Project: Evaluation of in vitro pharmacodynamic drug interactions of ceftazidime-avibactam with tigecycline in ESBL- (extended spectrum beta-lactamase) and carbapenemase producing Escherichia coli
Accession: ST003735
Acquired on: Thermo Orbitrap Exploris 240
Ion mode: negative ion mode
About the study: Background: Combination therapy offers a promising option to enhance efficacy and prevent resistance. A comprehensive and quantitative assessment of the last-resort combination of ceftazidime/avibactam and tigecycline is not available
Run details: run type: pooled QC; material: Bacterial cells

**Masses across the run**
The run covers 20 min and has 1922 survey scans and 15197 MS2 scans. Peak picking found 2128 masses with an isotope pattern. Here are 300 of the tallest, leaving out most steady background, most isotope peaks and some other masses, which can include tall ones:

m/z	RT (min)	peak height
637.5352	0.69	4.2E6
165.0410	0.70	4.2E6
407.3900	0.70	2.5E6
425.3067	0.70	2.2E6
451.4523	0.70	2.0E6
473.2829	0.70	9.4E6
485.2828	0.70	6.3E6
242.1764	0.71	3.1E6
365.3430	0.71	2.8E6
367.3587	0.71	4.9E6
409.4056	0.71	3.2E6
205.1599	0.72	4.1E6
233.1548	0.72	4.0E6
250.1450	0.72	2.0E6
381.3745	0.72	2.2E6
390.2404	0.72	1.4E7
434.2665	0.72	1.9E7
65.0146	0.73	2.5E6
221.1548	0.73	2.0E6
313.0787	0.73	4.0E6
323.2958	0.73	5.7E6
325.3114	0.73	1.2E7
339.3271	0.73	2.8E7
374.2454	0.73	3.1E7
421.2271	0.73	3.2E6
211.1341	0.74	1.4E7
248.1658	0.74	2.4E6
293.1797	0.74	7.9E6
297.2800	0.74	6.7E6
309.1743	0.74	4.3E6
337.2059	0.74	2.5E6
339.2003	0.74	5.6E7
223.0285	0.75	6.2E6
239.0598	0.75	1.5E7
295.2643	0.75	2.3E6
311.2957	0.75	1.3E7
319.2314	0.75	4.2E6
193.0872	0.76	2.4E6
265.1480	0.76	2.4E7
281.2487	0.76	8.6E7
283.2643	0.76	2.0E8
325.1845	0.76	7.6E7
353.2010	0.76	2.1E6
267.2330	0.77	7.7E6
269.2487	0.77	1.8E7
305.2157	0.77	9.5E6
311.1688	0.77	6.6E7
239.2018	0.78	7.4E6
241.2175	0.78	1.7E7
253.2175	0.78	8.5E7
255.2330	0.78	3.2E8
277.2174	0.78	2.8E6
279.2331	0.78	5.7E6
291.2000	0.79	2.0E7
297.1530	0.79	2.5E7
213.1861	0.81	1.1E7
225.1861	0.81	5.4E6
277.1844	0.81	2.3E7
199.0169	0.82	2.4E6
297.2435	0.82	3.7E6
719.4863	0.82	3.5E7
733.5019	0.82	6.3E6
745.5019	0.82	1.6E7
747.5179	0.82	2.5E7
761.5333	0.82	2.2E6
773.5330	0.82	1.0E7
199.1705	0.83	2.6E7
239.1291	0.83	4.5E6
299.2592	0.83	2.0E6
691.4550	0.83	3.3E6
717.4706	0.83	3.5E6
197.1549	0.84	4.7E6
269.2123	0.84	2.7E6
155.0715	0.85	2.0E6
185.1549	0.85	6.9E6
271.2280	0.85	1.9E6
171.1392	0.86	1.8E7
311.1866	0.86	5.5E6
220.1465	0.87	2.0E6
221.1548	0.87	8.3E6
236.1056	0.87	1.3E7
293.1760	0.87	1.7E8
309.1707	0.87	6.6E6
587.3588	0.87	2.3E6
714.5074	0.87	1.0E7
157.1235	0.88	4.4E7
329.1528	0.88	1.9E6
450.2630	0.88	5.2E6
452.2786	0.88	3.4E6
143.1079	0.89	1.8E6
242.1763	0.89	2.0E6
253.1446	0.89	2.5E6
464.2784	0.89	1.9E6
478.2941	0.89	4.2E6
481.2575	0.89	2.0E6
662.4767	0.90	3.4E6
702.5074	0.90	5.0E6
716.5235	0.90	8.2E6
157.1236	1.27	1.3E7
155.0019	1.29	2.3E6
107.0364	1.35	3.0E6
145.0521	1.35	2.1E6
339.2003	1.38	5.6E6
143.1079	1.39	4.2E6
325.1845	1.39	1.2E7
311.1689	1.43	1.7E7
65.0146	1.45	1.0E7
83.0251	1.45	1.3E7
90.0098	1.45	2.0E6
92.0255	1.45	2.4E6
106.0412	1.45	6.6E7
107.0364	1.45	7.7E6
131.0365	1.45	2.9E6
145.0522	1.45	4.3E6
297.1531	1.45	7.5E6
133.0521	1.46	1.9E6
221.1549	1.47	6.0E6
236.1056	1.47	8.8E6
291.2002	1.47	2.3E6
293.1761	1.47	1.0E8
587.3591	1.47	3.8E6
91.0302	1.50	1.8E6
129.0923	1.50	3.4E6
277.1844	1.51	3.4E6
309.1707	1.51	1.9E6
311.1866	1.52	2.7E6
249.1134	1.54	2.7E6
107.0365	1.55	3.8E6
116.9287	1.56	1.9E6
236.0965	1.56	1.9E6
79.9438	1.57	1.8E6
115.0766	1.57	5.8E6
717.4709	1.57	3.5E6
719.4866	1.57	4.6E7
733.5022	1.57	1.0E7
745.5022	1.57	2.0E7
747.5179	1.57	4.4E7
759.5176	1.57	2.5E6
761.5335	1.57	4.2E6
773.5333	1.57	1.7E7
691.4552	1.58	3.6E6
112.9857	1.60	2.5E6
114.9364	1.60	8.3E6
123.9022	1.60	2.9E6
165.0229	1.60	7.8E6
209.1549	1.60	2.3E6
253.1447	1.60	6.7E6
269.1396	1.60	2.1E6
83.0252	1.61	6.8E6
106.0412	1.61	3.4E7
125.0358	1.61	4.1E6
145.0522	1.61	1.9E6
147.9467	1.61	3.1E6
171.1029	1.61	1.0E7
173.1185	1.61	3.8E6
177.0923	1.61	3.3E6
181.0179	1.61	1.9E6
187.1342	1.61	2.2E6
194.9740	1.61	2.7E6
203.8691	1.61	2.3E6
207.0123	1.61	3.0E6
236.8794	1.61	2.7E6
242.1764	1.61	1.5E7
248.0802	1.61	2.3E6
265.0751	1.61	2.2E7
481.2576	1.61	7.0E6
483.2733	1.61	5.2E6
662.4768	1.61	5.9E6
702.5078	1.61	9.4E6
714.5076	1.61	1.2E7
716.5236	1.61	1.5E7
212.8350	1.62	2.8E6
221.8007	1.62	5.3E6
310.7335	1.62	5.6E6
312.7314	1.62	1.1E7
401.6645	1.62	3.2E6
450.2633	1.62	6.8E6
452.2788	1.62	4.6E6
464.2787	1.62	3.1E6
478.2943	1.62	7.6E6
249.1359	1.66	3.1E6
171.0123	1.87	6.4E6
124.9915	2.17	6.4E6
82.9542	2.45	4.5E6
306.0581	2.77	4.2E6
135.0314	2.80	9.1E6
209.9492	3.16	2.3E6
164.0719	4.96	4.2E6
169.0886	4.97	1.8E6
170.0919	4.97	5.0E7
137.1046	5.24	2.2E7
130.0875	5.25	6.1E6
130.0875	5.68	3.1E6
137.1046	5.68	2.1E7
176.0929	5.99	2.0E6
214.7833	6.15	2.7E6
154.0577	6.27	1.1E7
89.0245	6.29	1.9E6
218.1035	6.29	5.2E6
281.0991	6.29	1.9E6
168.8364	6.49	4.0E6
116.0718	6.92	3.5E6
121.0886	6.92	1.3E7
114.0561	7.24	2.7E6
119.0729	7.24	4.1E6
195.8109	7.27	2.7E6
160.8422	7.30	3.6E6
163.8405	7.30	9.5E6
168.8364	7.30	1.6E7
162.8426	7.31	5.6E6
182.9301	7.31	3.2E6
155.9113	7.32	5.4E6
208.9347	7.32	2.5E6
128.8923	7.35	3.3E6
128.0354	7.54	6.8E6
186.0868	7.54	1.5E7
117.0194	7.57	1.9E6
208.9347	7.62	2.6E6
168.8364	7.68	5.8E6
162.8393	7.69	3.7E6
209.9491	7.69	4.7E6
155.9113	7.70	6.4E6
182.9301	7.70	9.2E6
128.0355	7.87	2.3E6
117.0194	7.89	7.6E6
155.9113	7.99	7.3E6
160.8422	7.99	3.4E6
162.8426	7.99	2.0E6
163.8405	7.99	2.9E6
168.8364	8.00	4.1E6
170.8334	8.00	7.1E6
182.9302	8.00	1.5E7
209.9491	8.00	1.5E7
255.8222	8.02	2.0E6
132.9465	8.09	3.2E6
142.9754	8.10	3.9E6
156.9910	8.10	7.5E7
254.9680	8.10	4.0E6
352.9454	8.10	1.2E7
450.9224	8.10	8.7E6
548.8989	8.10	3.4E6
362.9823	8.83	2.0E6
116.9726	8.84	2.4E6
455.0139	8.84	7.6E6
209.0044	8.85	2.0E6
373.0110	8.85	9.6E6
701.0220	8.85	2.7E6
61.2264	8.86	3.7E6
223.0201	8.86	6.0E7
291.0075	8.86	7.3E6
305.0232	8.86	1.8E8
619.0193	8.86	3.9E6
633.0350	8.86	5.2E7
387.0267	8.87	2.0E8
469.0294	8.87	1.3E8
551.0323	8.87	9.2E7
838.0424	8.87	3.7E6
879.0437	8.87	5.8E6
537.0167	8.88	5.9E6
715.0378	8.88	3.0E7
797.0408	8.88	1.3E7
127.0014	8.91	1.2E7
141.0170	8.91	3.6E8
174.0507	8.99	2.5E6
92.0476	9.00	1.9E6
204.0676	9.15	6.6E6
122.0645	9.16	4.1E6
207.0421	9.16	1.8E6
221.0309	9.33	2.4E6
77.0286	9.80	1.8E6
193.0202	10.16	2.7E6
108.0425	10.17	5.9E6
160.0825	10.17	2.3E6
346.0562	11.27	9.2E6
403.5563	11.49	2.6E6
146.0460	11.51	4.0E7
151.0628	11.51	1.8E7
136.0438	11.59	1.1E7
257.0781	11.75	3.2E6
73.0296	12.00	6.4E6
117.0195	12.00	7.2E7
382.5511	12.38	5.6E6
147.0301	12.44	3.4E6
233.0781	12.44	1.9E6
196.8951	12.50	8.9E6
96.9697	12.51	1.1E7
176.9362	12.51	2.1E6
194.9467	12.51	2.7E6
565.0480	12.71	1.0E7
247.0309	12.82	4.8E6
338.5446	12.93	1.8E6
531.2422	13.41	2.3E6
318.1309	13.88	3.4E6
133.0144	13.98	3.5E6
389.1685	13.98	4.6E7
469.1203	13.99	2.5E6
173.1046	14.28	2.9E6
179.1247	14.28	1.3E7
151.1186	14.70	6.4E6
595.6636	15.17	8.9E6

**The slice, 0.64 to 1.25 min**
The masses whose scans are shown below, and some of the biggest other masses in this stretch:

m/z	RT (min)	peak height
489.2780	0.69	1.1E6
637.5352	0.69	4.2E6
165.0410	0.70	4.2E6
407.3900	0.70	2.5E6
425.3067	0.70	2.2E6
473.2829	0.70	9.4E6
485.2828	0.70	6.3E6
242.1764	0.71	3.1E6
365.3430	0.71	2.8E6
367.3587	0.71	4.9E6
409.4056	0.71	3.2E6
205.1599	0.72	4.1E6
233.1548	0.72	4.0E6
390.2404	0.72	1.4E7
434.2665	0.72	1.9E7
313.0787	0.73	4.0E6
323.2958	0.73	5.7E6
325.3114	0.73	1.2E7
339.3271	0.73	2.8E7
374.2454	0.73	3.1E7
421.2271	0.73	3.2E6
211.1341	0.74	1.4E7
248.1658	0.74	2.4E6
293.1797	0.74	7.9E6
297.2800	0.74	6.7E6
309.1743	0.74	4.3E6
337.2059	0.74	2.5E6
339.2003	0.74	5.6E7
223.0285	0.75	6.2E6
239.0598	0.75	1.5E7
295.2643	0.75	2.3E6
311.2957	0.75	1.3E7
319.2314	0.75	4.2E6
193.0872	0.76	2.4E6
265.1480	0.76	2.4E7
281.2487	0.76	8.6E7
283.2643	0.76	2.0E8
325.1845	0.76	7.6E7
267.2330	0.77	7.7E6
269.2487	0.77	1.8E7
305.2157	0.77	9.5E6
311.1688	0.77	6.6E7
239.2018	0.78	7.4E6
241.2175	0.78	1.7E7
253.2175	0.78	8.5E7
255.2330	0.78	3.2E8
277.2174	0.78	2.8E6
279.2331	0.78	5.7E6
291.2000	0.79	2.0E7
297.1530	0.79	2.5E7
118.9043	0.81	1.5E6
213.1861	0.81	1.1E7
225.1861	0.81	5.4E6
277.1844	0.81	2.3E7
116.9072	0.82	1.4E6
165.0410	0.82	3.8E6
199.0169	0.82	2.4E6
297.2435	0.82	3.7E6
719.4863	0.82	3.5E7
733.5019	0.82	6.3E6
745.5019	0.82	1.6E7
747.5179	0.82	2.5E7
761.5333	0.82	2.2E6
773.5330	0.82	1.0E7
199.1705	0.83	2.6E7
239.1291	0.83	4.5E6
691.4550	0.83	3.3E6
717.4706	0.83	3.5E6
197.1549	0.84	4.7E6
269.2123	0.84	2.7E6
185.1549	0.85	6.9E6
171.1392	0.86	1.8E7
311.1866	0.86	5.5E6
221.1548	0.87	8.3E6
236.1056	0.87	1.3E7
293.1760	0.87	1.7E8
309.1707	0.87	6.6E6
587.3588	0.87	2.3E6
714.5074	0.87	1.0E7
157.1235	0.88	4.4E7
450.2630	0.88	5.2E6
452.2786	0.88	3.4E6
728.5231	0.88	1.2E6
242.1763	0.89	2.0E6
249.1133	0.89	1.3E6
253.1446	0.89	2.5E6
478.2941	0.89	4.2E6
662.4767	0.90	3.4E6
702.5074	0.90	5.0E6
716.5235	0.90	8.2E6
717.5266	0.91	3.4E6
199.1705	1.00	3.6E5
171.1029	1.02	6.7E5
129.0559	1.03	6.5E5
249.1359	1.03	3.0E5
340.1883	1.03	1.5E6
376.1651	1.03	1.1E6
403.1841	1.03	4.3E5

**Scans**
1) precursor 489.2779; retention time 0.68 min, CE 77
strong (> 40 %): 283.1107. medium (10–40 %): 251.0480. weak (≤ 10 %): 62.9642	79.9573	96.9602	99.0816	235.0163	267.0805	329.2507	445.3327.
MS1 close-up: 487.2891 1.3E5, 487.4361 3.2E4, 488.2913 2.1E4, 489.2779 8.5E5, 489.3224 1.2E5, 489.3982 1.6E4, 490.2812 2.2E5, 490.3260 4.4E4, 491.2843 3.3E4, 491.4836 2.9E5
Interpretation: Likely formula C28H43O5P ([M-H]-, ion C28H42O5P-). Estimated probability 0.85. Class: Organic phosphoric acids and derivatives.
Annotated peaks:
m/z 251.0480 C12H12O4P-
m/z 283.1107 C14H20O4P-

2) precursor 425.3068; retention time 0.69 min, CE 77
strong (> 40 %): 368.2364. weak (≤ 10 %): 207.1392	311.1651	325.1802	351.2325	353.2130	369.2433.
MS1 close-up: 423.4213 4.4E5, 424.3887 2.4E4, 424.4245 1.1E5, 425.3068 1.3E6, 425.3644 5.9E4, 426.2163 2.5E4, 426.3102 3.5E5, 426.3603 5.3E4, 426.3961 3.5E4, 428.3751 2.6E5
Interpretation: Likely formula C28H42O3 ([M-H]-, ion C28H41O3-). Estimated probability 0.81.
Annotated peaks:
m/z 207.1392 C13H19O2-
m/z 353.2130 C23H29O3- loss of C5H12
m/z 368.2364 C24H32O3-•
Structure candidates for C28H42O3 [M-H]-, most likely first:
0.11 CC(C)(C)c1cc(O)cc(C(C)(C)C)c1Oc1c(C(C)(C)C)cc(O)cc1C(C)(C)C
0.08 CC(C)(C)c1cc(Oc2cc(C(C)(C)C)c(O)c(C(C)(C)C)c2)cc(C(C)(C)C)c1O
0.04 CC(C)(C)c1cc(Oc2cc(C(C)(C)C)c(O)cc2C(C)(C)C)c(C(C)(C)C)cc1O
0.04 3,5-dibutyl-4-(2,6-dibutyl-4-hydroxyphenoxy)phenol, CCCCc1cc(O)cc(CCCC)c1Oc1c(CCCC)cc(O)cc1CCCC
0.73 something else

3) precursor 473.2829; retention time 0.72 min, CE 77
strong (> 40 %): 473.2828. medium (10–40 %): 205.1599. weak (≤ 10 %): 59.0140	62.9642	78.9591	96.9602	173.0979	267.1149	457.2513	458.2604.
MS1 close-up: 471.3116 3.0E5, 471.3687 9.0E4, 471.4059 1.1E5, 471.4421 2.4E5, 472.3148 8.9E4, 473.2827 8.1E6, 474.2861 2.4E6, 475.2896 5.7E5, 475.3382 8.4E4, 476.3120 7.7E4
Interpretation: Likely formula C28H43O4P ([M-H]-, ion C28H42O4P-). Estimated probability 0.96. Class: Organic phosphoric acids and derivatives.
Annotated peaks:
m/z 78.9591 O3P-
m/z 173.0979 C12H13O-
m/z 205.1599 C14H21O-
m/z 267.1149 C14H20O3P-
m/z 457.2513 C27H38O4P- loss of CH4
m/z 458.2604 C27H39O4P-•
m/z 473.2828 C28H42O4P- (precursor)
Structure candidates for C28H43O4P [M-H]-, most likely first:
0.46 bis(2,4-ditert-butylphenyl) hydrogen phosphate, CC(C)(C)c1ccc(OP(=O)(O)Oc2ccc(C(C)(C)C)cc2C(C)(C)C)c(C(C)(C)C)c1
0.09 bis(3,5-ditert-butyl-4-hydroxyphenyl)phosphinic acid, CC(C)(C)c1cc(P(=O)(O)c2cc(C(C)(C)C)c(O)c(C(C)(C)C)c2)cc(C(C)(C)C)c1O
0.06 CC(C)(C)CC(C)(C)c1ccc(OP(=O)(O)Oc2ccc(C(C)(C)CC(C)(C)C)cc2)cc1
0.03 bis(3,5-ditert-butylphenyl) hydrogen phosphate, CC(C)(C)c1cc(OP(=O)(O)Oc2cc(C(C)(C)C)cc(C(C)(C)C)c2)cc(C(C)(C)C)c1
0.36 something else

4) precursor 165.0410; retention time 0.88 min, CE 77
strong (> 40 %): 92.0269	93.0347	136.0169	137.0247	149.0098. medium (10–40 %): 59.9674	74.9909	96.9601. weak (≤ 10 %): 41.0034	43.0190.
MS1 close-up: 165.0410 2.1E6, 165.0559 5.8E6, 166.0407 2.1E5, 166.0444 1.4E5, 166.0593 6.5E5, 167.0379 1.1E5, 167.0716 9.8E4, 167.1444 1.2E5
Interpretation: Not annotated. The spectrum may be mixed.

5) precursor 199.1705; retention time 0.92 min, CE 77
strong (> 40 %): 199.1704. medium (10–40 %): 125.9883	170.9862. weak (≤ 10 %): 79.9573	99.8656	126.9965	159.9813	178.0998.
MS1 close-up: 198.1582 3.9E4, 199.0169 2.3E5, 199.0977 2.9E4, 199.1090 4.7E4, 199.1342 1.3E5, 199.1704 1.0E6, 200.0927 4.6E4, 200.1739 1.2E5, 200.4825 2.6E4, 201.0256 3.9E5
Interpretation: Composition C12H23O2-; not identified further.

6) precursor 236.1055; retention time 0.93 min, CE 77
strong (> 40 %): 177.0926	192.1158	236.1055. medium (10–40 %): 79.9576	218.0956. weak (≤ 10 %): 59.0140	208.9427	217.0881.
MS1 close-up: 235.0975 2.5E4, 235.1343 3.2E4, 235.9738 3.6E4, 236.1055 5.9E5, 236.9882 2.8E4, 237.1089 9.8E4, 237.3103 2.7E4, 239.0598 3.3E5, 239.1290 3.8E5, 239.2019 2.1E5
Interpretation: Mass differences fit H2O to 218.0956, CO2 to 192.1158.

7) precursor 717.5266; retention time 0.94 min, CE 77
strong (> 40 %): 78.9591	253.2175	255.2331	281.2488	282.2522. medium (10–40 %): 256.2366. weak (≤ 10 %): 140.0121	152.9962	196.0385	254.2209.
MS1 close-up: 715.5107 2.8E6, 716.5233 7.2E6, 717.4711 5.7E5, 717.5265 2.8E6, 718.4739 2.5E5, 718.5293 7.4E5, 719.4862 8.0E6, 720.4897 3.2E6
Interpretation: Tentatively the lipid PE 34:1 (C39H76NO8P, [M-H]-). What was isolated is the M+1 isotope of that ion. Estimated probability 0.51.

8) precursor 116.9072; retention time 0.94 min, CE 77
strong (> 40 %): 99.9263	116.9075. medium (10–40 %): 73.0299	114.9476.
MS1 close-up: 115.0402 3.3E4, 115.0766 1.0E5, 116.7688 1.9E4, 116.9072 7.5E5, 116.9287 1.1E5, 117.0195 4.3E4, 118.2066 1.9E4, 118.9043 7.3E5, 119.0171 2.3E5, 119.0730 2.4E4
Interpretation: Ion formula probably CCl3-.

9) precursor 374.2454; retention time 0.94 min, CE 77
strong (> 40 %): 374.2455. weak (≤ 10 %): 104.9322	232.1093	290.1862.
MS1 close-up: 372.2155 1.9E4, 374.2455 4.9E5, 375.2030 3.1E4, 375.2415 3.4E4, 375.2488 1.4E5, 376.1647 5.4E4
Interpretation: Ion formula probably C21H32N3O3-.

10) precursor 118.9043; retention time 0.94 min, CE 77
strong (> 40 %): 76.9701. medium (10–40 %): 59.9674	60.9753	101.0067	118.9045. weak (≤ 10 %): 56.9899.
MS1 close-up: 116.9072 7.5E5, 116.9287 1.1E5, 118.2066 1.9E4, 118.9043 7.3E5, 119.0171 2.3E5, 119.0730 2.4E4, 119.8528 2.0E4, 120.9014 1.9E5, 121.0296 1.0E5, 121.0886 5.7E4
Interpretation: Reads as inorganic or metal-containing ion. Estimated probability 0.80.

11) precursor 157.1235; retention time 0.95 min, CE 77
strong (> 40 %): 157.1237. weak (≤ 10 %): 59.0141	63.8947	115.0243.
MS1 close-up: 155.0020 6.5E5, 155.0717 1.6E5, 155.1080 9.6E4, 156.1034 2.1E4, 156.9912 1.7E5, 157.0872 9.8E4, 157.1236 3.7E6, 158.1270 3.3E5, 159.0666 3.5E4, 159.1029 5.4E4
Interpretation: Likely formula C9H18O2 ([M-H]-, ion C9H17O2-). Estimated probability 0.85.
Annotated peaks:
m/z 59.0141 C2H3O2- loss of C7H14
m/z 157.1237 C9H17O2- (precursor)
Structure candidates for C9H18O2 [M-H]-, most likely first:
0.28 Heptyl acetate, CCCCCCCOC(C)=O
0.72 something else

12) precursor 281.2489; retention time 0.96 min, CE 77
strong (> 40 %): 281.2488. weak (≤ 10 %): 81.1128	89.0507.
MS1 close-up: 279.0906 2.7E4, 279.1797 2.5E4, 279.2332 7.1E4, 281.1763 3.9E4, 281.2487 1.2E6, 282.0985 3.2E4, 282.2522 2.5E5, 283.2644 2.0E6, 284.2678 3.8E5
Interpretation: Composition C18H33O2-; not identified further. This scan alone may not settle the call.

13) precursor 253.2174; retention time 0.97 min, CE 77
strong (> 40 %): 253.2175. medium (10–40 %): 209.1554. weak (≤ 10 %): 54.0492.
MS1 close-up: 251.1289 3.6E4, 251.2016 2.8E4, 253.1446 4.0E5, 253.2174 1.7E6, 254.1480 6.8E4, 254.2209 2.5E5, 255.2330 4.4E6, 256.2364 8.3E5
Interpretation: Likely formula C16H30O2 ([M-H]-, ion C16H29O2-). This scan alone may not settle the call. Estimated probability 0.75.
Annotated peaks:
m/z 209.1554 C13H21O2- loss of C3H8
m/z 253.2175 C16H29O2- (precursor)

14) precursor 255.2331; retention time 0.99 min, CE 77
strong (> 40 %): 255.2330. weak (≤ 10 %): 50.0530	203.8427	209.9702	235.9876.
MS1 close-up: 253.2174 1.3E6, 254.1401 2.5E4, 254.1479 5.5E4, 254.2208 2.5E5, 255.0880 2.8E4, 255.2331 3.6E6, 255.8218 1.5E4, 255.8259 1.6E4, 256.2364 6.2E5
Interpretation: Composition C16H31O2-; not identified further. Possibly formed in the source.

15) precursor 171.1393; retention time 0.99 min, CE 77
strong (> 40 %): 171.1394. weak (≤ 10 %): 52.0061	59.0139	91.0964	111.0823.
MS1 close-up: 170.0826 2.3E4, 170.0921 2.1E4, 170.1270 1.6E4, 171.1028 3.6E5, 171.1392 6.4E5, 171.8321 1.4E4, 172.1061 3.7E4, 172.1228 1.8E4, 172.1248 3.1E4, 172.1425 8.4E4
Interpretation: Likely formula C10H20O2 ([M-H]-, ion C10H19O2-). Estimated probability 0.85.
Annotated peaks:
m/z 59.0139 C2H3O2-
m/z 111.0823 C7H11O- loss of C3H8O
m/z 171.1394 C10H19O2- (precursor)
Structure candidates for C10H20O2 [M-H]-, most likely first:
0.11 Terpin, CC1(O)CCC(C(C)(C)O)CC1
0.89 something else

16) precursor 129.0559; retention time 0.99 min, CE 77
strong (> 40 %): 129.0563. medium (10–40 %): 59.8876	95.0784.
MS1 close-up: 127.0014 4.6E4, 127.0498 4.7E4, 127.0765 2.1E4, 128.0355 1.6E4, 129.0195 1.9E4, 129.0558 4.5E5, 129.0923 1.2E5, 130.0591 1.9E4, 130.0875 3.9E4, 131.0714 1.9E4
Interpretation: Composition C6H9O3-; not identified further. This scan alone may not settle the call.

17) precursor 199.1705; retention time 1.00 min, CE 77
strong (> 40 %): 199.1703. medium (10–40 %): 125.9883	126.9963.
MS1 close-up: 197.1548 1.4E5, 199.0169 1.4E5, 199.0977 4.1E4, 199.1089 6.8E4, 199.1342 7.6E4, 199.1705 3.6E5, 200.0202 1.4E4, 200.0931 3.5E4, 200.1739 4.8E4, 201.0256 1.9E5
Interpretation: Composition C12H23O2-; not identified further. This scan alone may not settle the call.

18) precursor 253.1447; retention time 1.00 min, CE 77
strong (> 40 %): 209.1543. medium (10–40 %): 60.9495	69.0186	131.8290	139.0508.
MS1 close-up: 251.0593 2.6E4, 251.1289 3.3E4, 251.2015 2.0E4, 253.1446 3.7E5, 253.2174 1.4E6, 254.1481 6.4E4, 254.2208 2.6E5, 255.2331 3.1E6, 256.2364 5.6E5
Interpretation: Likely formula C14H22O4 ([M-H]-, ion C14H21O4-). Estimated probability 0.80. The spectrum may be mixed.
Annotated peaks:
m/z 209.1543 C13H21O2- loss of CO2
Structure candidates for C14H22O4 [M-H]-, most likely first:
0.36 C=C1C(=O)OC(CCCCCCCC)C1C(=O)O
0.03 4-methyl-2-octyl-5-oxo-2H-furan-3-carboxylic acid, CCCCCCCCC1OC(=O)C(C)=C1C(=O)O
0.61 something else

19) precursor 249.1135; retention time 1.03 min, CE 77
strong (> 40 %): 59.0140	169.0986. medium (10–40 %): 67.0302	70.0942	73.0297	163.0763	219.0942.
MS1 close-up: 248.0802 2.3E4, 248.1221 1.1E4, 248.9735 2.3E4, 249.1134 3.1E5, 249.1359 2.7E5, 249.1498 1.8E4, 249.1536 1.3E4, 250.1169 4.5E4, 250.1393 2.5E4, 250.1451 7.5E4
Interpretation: Ion formula probably C14H17O4-. Some main peaks are unassigned, so the spectrum may be mixed. The spectrum may be mixed.

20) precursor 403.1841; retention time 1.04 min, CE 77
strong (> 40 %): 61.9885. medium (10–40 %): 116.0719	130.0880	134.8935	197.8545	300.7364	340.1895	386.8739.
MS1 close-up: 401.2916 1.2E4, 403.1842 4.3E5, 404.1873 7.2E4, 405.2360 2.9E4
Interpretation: No confident match or formula.

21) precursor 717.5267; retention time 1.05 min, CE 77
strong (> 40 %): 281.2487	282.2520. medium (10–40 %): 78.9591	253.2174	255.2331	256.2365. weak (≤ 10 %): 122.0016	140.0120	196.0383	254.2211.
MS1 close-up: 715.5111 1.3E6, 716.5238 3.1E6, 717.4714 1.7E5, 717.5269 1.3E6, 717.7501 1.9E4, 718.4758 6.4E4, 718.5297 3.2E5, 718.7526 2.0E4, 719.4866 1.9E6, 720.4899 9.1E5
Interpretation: Probably PE 34:1, C39H76NO8P, as [M-H]-. What was isolated is the M+1 isotope of that ion. Estimated probability 0.79.

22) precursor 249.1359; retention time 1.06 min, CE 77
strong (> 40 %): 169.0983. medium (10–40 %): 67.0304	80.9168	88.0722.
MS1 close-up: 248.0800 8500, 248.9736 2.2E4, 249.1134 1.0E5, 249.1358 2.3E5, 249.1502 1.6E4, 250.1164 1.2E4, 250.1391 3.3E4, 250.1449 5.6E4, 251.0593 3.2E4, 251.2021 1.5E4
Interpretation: Ion formula probably C12H17N4O2-. Estimated probability 0.67.
Annotated peaks:
m/z 67.0304 C3H3N2-
m/z 169.0983 C8H13N2O2- loss of C4H4N2
Structure candidates for C12H18N4O2 [M-H]-, most likely first:
0.46 Cyclo(histidyl-leucyl), CC(C)CC1NC(=O)C(Cc2cnc[nH]2)NC1=O
0.54 something else

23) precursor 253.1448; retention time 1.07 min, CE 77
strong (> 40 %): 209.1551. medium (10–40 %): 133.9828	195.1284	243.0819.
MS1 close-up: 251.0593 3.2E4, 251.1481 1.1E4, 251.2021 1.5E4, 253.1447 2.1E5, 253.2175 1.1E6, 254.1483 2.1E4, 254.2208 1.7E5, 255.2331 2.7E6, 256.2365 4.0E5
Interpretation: Likely formula C14H22O4 ([M-H]-, ion C14H21O4-). Estimated probability 0.78. The spectrum may be mixed.
Annotated peaks:
m/z 209.1551 C13H21O2- loss of CO2
Structure candidates for C14H22O4 [M-H]-, most likely first:
0.36 C=C1C(=O)OC(CCCCCCCC)C1C(=O)O
0.64 something else

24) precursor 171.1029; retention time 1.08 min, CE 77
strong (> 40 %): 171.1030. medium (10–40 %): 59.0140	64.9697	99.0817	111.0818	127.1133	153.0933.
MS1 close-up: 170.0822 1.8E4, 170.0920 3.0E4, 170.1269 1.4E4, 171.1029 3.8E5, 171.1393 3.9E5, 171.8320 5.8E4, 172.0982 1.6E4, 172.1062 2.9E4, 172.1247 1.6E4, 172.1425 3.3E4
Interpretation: Composition C9H15O3-; not identified further. Estimated probability 1.00.
Annotated peaks:
m/z 59.0140 C2H3O2-
m/z 99.0817 C6H11O- loss of C3H4O2
m/z 111.0818 C7H11O- loss of C2H4O2
m/z 127.1133 C8H15O- loss of CO2
m/z 171.1030 C9H15O3- (precursor)

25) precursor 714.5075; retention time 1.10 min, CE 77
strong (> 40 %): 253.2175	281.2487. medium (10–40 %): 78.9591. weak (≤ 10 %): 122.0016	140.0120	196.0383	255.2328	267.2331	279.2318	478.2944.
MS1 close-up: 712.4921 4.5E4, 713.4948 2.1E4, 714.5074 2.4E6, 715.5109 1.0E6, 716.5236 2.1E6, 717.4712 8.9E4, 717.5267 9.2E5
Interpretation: PE 16:1_18:1, C39H74NO8P, [M-H]-; phosphatidylethanolamine by its class-specific fragments.
Annotated peaks:
m/z 78.9591 O3P-
m/z 140.0120 C2H7NO4P-
m/z 253.2175 C16H29O2-
m/z 281.2487 C18H33O2-

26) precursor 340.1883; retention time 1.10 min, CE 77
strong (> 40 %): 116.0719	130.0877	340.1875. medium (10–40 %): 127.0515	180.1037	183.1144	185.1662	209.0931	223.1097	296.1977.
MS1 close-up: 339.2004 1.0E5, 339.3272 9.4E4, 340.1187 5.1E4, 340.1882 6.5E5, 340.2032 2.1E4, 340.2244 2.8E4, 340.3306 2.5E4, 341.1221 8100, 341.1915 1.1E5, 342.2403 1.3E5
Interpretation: Composition C16H26N3O5-; not identified further. Estimated probability 0.99.
Annotated peaks:
m/z 116.0719 C5H10NO2-
m/z 127.0515 C5H7N2O2-
m/z 130.0877 C6H12NO2-
m/z 180.1037 C10H14NO2-
m/z 183.1144 C9H15N2O2-
m/z 185.1662 C10H21N2O-
m/z 209.0931 C10H13N2O3-
m/z 223.1097 C11H15N2O3-
m/z 296.1977 C15H26N3O3- loss of CO2
m/z 340.1875 C16H26N3O5- (precursor)

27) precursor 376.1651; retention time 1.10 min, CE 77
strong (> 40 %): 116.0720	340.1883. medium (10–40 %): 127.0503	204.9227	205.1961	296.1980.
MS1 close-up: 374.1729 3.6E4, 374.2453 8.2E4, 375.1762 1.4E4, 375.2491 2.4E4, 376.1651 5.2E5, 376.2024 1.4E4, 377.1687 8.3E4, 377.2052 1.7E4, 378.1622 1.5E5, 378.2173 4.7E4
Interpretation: Elutes with scan 26, and the two masses fit one molecule, C16H27N3O5, as [M-H]- there and [M+Cl]- here. That would make the ion C16H27ClN3O5-.
Annotated peaks:
m/z 116.0720 C5H10NO2-
m/z 205.1961 C15H25-
m/z 296.1980 C15H26N3O3- loss of CHClO2
m/z 340.1883 C16H26N3O5- loss of HCl

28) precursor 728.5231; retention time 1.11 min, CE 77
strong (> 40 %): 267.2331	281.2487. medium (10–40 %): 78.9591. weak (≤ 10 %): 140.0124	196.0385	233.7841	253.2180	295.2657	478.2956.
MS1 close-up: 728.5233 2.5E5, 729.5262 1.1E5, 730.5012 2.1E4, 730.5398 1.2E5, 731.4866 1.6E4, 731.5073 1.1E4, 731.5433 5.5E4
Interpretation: phosphatidylethanolamine; PE 17:1_18:1; C40H76NO8P; [M-H]-. Double-bond positions are not determined.
Annotated peaks:
m/z 78.9591 O3P-
m/z 140.0124 C2H7NO4P-
m/z 253.2180 C16H29O2-
m/z 267.2331 C17H31O2-
m/z 281.2487 C18H33O2-

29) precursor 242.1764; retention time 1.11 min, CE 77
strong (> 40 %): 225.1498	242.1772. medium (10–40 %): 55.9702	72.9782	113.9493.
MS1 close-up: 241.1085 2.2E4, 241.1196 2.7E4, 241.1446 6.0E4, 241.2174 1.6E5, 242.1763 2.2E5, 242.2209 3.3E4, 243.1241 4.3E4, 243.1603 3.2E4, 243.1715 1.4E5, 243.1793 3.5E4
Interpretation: Ion formula probably C13H24NO3-. Estimated probability 0.90.
Annotated peaks:
m/z 225.1498 C13H21O3- loss of NH3
m/z 242.1772 C13H24NO3- (precursor)
Structure candidates for C13H25NO3 [M-H]-, most likely first:
0.14 Val-C8:0, CCCCCCCC(=O)NC(C(=O)O)C(C)C
0.09 N-Undecanoylglycine, CCCCCCCCCCC(=O)NCC(=O)O
0.06 8-(pentanoylamino)octanoic acid, CCCCC(=O)NCCCCCCCC(=O)O
0.06 Ala-C10:0, CCCCCCCCCC(=O)NC(C)C(=O)O
0.65 something else

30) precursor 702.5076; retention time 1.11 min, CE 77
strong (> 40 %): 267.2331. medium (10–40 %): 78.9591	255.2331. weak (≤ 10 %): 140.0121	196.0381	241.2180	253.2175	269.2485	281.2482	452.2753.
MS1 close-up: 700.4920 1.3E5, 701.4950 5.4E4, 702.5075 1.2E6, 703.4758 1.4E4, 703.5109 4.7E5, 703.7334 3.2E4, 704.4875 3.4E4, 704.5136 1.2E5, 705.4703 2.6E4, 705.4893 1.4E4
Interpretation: Fragments are those of a phosphatidylethanolamine. Mass fits PE 16:0_17:1, C38H74NO8P, as [M-H]-.
Annotated peaks:
m/z 78.9591 O3P-
m/z 140.0121 C2H7NO4P-
m/z 253.2175 C16H29O2-
m/z 255.2331 C16H31O2-
m/z 267.2331 C17H31O2-

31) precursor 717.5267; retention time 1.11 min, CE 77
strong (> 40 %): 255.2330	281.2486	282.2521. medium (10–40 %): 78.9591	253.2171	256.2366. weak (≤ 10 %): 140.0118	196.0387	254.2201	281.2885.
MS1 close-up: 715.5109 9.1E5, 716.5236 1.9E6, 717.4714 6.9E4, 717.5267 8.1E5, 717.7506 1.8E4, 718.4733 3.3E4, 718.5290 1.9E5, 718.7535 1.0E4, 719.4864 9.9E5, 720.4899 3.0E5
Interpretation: Probably PE 34:1, C39H76NO8P, as [M-H]-. What was isolated is the M+1 isotope of that ion. Estimated probability 0.79.

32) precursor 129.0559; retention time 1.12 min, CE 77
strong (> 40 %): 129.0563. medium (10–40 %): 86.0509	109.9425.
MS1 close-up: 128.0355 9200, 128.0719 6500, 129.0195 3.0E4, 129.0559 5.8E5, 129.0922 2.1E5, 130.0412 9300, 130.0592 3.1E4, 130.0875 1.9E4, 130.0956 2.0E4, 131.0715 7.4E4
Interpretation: Composition C6H9O3-; not identified further. This scan alone may not settle the call.

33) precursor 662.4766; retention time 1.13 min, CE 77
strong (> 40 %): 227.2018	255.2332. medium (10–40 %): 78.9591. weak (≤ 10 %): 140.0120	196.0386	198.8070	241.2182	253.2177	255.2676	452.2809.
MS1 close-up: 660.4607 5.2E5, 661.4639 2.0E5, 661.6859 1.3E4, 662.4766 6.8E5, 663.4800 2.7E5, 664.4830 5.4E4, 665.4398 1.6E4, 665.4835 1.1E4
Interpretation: phosphatidylethanolamine; PE 14:0_16:0; C35H70NO8P; [M-H]-.
Annotated peaks:
m/z 78.9591 O3P-
m/z 140.0120 C2H7NO4P-
m/z 227.2018 C14H27O2-
m/z 255.2332 C16H31O2-

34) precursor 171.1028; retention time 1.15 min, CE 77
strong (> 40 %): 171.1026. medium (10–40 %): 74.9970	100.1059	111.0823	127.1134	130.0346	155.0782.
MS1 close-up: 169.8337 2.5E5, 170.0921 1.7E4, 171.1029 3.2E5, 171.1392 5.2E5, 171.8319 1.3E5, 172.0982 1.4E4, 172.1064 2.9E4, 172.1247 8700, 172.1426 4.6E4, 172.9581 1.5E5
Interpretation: Composition C9H15O3-; not identified further. The spectrum may be mixed.

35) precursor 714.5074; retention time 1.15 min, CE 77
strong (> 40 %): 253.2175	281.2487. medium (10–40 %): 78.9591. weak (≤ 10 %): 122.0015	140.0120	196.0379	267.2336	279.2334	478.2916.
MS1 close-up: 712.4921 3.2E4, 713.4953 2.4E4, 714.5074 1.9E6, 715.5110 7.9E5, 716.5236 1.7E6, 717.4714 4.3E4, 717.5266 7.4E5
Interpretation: PE 16:1_18:1, C39H74NO8P, [M-H]-; phosphatidylethanolamine by its class-specific fragments. Chain lengths come from the fragments; sn-positions and double-bond positions are open.
Annotated peaks:
m/z 78.9591 O3P-
m/z 140.0120 C2H7NO4P-
m/z 253.2175 C16H29O2-
m/z 281.2487 C18H33O2-

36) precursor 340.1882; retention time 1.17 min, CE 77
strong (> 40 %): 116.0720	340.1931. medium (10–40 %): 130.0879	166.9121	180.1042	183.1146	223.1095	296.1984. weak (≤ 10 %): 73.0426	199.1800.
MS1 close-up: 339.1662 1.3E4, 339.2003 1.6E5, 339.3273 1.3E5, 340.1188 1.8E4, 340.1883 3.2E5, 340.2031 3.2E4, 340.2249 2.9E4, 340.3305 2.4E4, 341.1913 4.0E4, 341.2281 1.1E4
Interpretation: Comes out with scan 27, and the two masses fit one molecule, C16H27N3O5, as [M+Cl]- there and [M-H]- here. That would make the ion C16H26N3O5-.
Annotated peaks:
m/z 116.0720 C5H10NO2-
m/z 130.0879 C6H12NO2-
m/z 183.1146 C9H15N2O2-
m/z 223.1095 C11H15N2O3-
m/z 296.1984 C15H26N3O3- loss of CO2

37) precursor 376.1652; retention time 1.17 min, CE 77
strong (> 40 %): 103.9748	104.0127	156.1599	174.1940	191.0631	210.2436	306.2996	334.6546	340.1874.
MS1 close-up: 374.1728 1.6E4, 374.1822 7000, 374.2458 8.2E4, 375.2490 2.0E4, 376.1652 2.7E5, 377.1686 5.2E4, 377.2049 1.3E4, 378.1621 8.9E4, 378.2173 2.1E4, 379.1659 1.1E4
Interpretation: Appears at about the same time as scan 26, and the two masses fit one molecule, C16H27N3O5, as [M-H]- there and [M+Cl]- here. The ion is then C16H27ClN3O5-.

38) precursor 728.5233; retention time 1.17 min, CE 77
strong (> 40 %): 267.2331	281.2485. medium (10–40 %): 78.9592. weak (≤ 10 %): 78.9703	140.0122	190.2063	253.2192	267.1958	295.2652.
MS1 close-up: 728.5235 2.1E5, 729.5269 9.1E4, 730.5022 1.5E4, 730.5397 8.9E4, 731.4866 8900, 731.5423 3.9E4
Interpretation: Level 3: PE 17:1_18:1 | C40H76NO8P | [M-H]-. Chain lengths come from the fragments; sn-positions and double-bond positions are open.
Annotated peaks:
m/z 78.9592 O3P-
m/z 140.0122 C2H7NO4P-
m/z 267.2331 C17H31O2-
m/z 281.2485 C18H33O2-

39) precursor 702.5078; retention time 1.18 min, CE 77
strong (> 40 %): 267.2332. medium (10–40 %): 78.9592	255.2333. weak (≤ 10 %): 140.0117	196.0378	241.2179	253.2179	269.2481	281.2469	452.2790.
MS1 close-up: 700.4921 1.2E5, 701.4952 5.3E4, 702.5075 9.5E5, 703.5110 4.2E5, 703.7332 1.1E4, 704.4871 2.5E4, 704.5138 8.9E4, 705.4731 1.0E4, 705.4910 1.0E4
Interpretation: phosphatidylethanolamine; PE 16:0_17:1; C38H74NO8P; [M-H]-. Double-bond positions are not determined.
Annotated peaks:
m/z 78.9592 O3P-
m/z 140.0117 C2H7NO4P-
m/z 255.2333 C16H31O2-
m/z 267.2332 C17H31O2-

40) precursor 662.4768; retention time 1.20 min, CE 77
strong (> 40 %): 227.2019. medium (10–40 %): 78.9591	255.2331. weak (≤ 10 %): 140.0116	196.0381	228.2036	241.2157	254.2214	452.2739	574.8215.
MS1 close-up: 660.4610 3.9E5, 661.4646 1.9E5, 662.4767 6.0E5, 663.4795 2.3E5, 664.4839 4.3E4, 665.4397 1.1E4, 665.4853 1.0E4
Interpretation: PE 14:0_16:0, C35H70NO8P, [M-H]-; phosphatidylethanolamine by its class-specific fragments. Branching and the place of the chain on the backbone are not determined.
Annotated peaks:
m/z 78.9591 O3P-
m/z 140.0116 C2H7NO4P-
m/z 227.2019 C14H27O2-
m/z 255.2331 C16H31O2-

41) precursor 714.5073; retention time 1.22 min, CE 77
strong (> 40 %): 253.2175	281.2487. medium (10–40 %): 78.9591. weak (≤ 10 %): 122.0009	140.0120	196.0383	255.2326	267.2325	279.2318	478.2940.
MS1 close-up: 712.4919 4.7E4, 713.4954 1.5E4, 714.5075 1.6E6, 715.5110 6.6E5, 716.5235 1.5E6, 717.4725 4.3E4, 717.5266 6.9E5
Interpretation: PE 16:1_18:1, C39H74NO8P, [M-H]-; phosphatidylethanolamine by its class-specific fragments. Double-bond positions are not determined.
Annotated peaks:
m/z 78.9591 O3P-
m/z 140.0120 C2H7NO4P-
m/z 253.2175 C16H29O2-
m/z 281.2487 C18H33O2-

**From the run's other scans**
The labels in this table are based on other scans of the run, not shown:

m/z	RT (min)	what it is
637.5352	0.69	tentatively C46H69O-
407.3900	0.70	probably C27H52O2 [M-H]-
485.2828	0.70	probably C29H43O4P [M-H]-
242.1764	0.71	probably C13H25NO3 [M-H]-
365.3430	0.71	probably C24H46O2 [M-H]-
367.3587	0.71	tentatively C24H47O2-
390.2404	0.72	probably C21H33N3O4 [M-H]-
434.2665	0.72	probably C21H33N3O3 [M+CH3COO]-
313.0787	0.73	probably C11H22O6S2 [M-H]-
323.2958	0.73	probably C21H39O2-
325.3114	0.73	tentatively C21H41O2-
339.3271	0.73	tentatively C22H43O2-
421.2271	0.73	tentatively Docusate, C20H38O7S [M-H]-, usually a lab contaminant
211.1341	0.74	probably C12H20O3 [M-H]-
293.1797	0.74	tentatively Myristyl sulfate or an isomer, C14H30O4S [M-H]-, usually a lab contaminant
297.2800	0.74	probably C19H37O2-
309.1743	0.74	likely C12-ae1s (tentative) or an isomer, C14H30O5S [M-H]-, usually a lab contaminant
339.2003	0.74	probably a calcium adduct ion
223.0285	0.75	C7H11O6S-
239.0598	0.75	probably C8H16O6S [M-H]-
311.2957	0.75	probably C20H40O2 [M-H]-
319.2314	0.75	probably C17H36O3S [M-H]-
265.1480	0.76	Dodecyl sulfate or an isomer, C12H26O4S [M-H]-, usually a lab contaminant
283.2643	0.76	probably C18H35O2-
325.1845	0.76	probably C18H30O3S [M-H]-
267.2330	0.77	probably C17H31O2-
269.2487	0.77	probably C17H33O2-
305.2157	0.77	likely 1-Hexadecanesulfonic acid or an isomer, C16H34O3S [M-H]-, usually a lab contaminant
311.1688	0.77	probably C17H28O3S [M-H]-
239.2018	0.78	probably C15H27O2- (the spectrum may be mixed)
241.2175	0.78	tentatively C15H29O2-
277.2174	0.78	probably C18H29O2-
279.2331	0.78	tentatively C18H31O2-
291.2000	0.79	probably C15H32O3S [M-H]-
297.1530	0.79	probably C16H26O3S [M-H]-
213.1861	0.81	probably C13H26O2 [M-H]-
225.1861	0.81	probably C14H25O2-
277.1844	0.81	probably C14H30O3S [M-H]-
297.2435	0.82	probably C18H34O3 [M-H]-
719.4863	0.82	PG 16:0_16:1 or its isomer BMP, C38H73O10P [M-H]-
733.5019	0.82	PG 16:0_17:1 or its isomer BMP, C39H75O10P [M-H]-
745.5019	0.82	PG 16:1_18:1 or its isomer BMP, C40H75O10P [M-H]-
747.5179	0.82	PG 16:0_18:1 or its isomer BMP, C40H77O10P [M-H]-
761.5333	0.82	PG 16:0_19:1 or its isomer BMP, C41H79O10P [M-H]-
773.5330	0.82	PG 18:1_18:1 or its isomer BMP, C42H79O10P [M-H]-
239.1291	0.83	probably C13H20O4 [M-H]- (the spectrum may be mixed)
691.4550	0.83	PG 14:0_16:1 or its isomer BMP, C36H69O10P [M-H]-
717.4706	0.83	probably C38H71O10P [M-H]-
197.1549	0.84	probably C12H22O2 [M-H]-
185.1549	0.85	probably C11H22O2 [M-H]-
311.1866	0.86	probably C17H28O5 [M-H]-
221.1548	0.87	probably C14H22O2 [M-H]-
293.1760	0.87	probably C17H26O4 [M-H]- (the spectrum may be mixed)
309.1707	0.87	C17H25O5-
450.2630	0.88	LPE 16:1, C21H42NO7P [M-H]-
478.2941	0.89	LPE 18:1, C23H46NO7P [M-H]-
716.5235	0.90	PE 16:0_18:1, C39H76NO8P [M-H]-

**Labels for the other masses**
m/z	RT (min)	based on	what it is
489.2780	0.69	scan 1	probably C28H43O5P [M-H]-
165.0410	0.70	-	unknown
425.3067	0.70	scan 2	probably C28H42O3 [M-H]-
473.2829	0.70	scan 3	probably C28H43O4P [M-H]-
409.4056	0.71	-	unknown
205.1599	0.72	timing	probably an in-source fragment of the molecule that gives 473.2829 (C28H43O4P)
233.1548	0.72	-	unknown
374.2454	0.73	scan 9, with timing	probably [M-H]- of the molecule that gives 434.2665 (C21H33N3O3)
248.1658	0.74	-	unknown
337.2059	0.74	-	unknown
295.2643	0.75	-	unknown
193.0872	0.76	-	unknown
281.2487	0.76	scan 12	probably C18H33O2-
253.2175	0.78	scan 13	probably C16H30O2 [M-H]-
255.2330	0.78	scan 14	probably C16H31O2-
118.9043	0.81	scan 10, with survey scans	probably an isotope peak of 116.9072
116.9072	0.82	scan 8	tentatively CCl3-
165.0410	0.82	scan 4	unknown
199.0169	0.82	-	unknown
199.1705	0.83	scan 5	probably C12H23O2-
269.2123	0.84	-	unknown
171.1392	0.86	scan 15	probably C10H20O2 [M-H]-
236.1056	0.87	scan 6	unknown
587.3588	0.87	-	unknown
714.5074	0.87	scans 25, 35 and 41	PE 16:1_18:1, C39H74NO8P [M-H]-
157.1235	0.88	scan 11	probably C9H18O2 [M-H]-
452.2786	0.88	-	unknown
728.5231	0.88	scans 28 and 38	PE 17:1_18:1, C40H76NO8P [M-H]-
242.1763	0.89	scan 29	tentatively C13H24NO3-
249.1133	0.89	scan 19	tentatively C14H17O4- (the spectrum may be mixed)
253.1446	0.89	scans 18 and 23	probably C14H22O4 [M-H]- (the spectrum may be mixed)
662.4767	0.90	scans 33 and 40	PE 14:0_16:0, C35H70NO8P [M-H]-
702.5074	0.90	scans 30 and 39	PE 16:0_17:1, C38H74NO8P [M-H]-
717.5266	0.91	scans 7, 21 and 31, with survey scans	probably an isotope peak of 716.5235
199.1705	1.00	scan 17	probably C12H23O2-
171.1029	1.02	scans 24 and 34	C9H15O3-
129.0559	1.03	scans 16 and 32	probably C6H9O3-
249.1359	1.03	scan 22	tentatively C12H17N4O2-
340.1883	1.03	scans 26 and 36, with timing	probably [M-H]- of the molecule that gives 376.1651 (C16H27N3O5)
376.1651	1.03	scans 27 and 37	probably C16H27N3O5 [M+Cl]-
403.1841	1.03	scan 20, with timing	probably [M+NO3]- of the molecule that gives 376.1651 (C16H27N3O5)

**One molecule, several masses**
- At 0.70 min, 2 masses probably come from one molecule, C28H43O4P: 473.2829 [M-H]- and 205.1599 fragment.
- At 0.72 min, 2 masses probably come from one molecule, C21H33N3O3: 434.2665 [M+CH3COO]- and 374.2454 [M-H]-.
- At 1.03 min, 3 masses probably come from one molecule, C16H27N3O5: 376.1651 [M+Cl]-, 340.1883 [M-H]- and 403.1841 [M+NO3]-.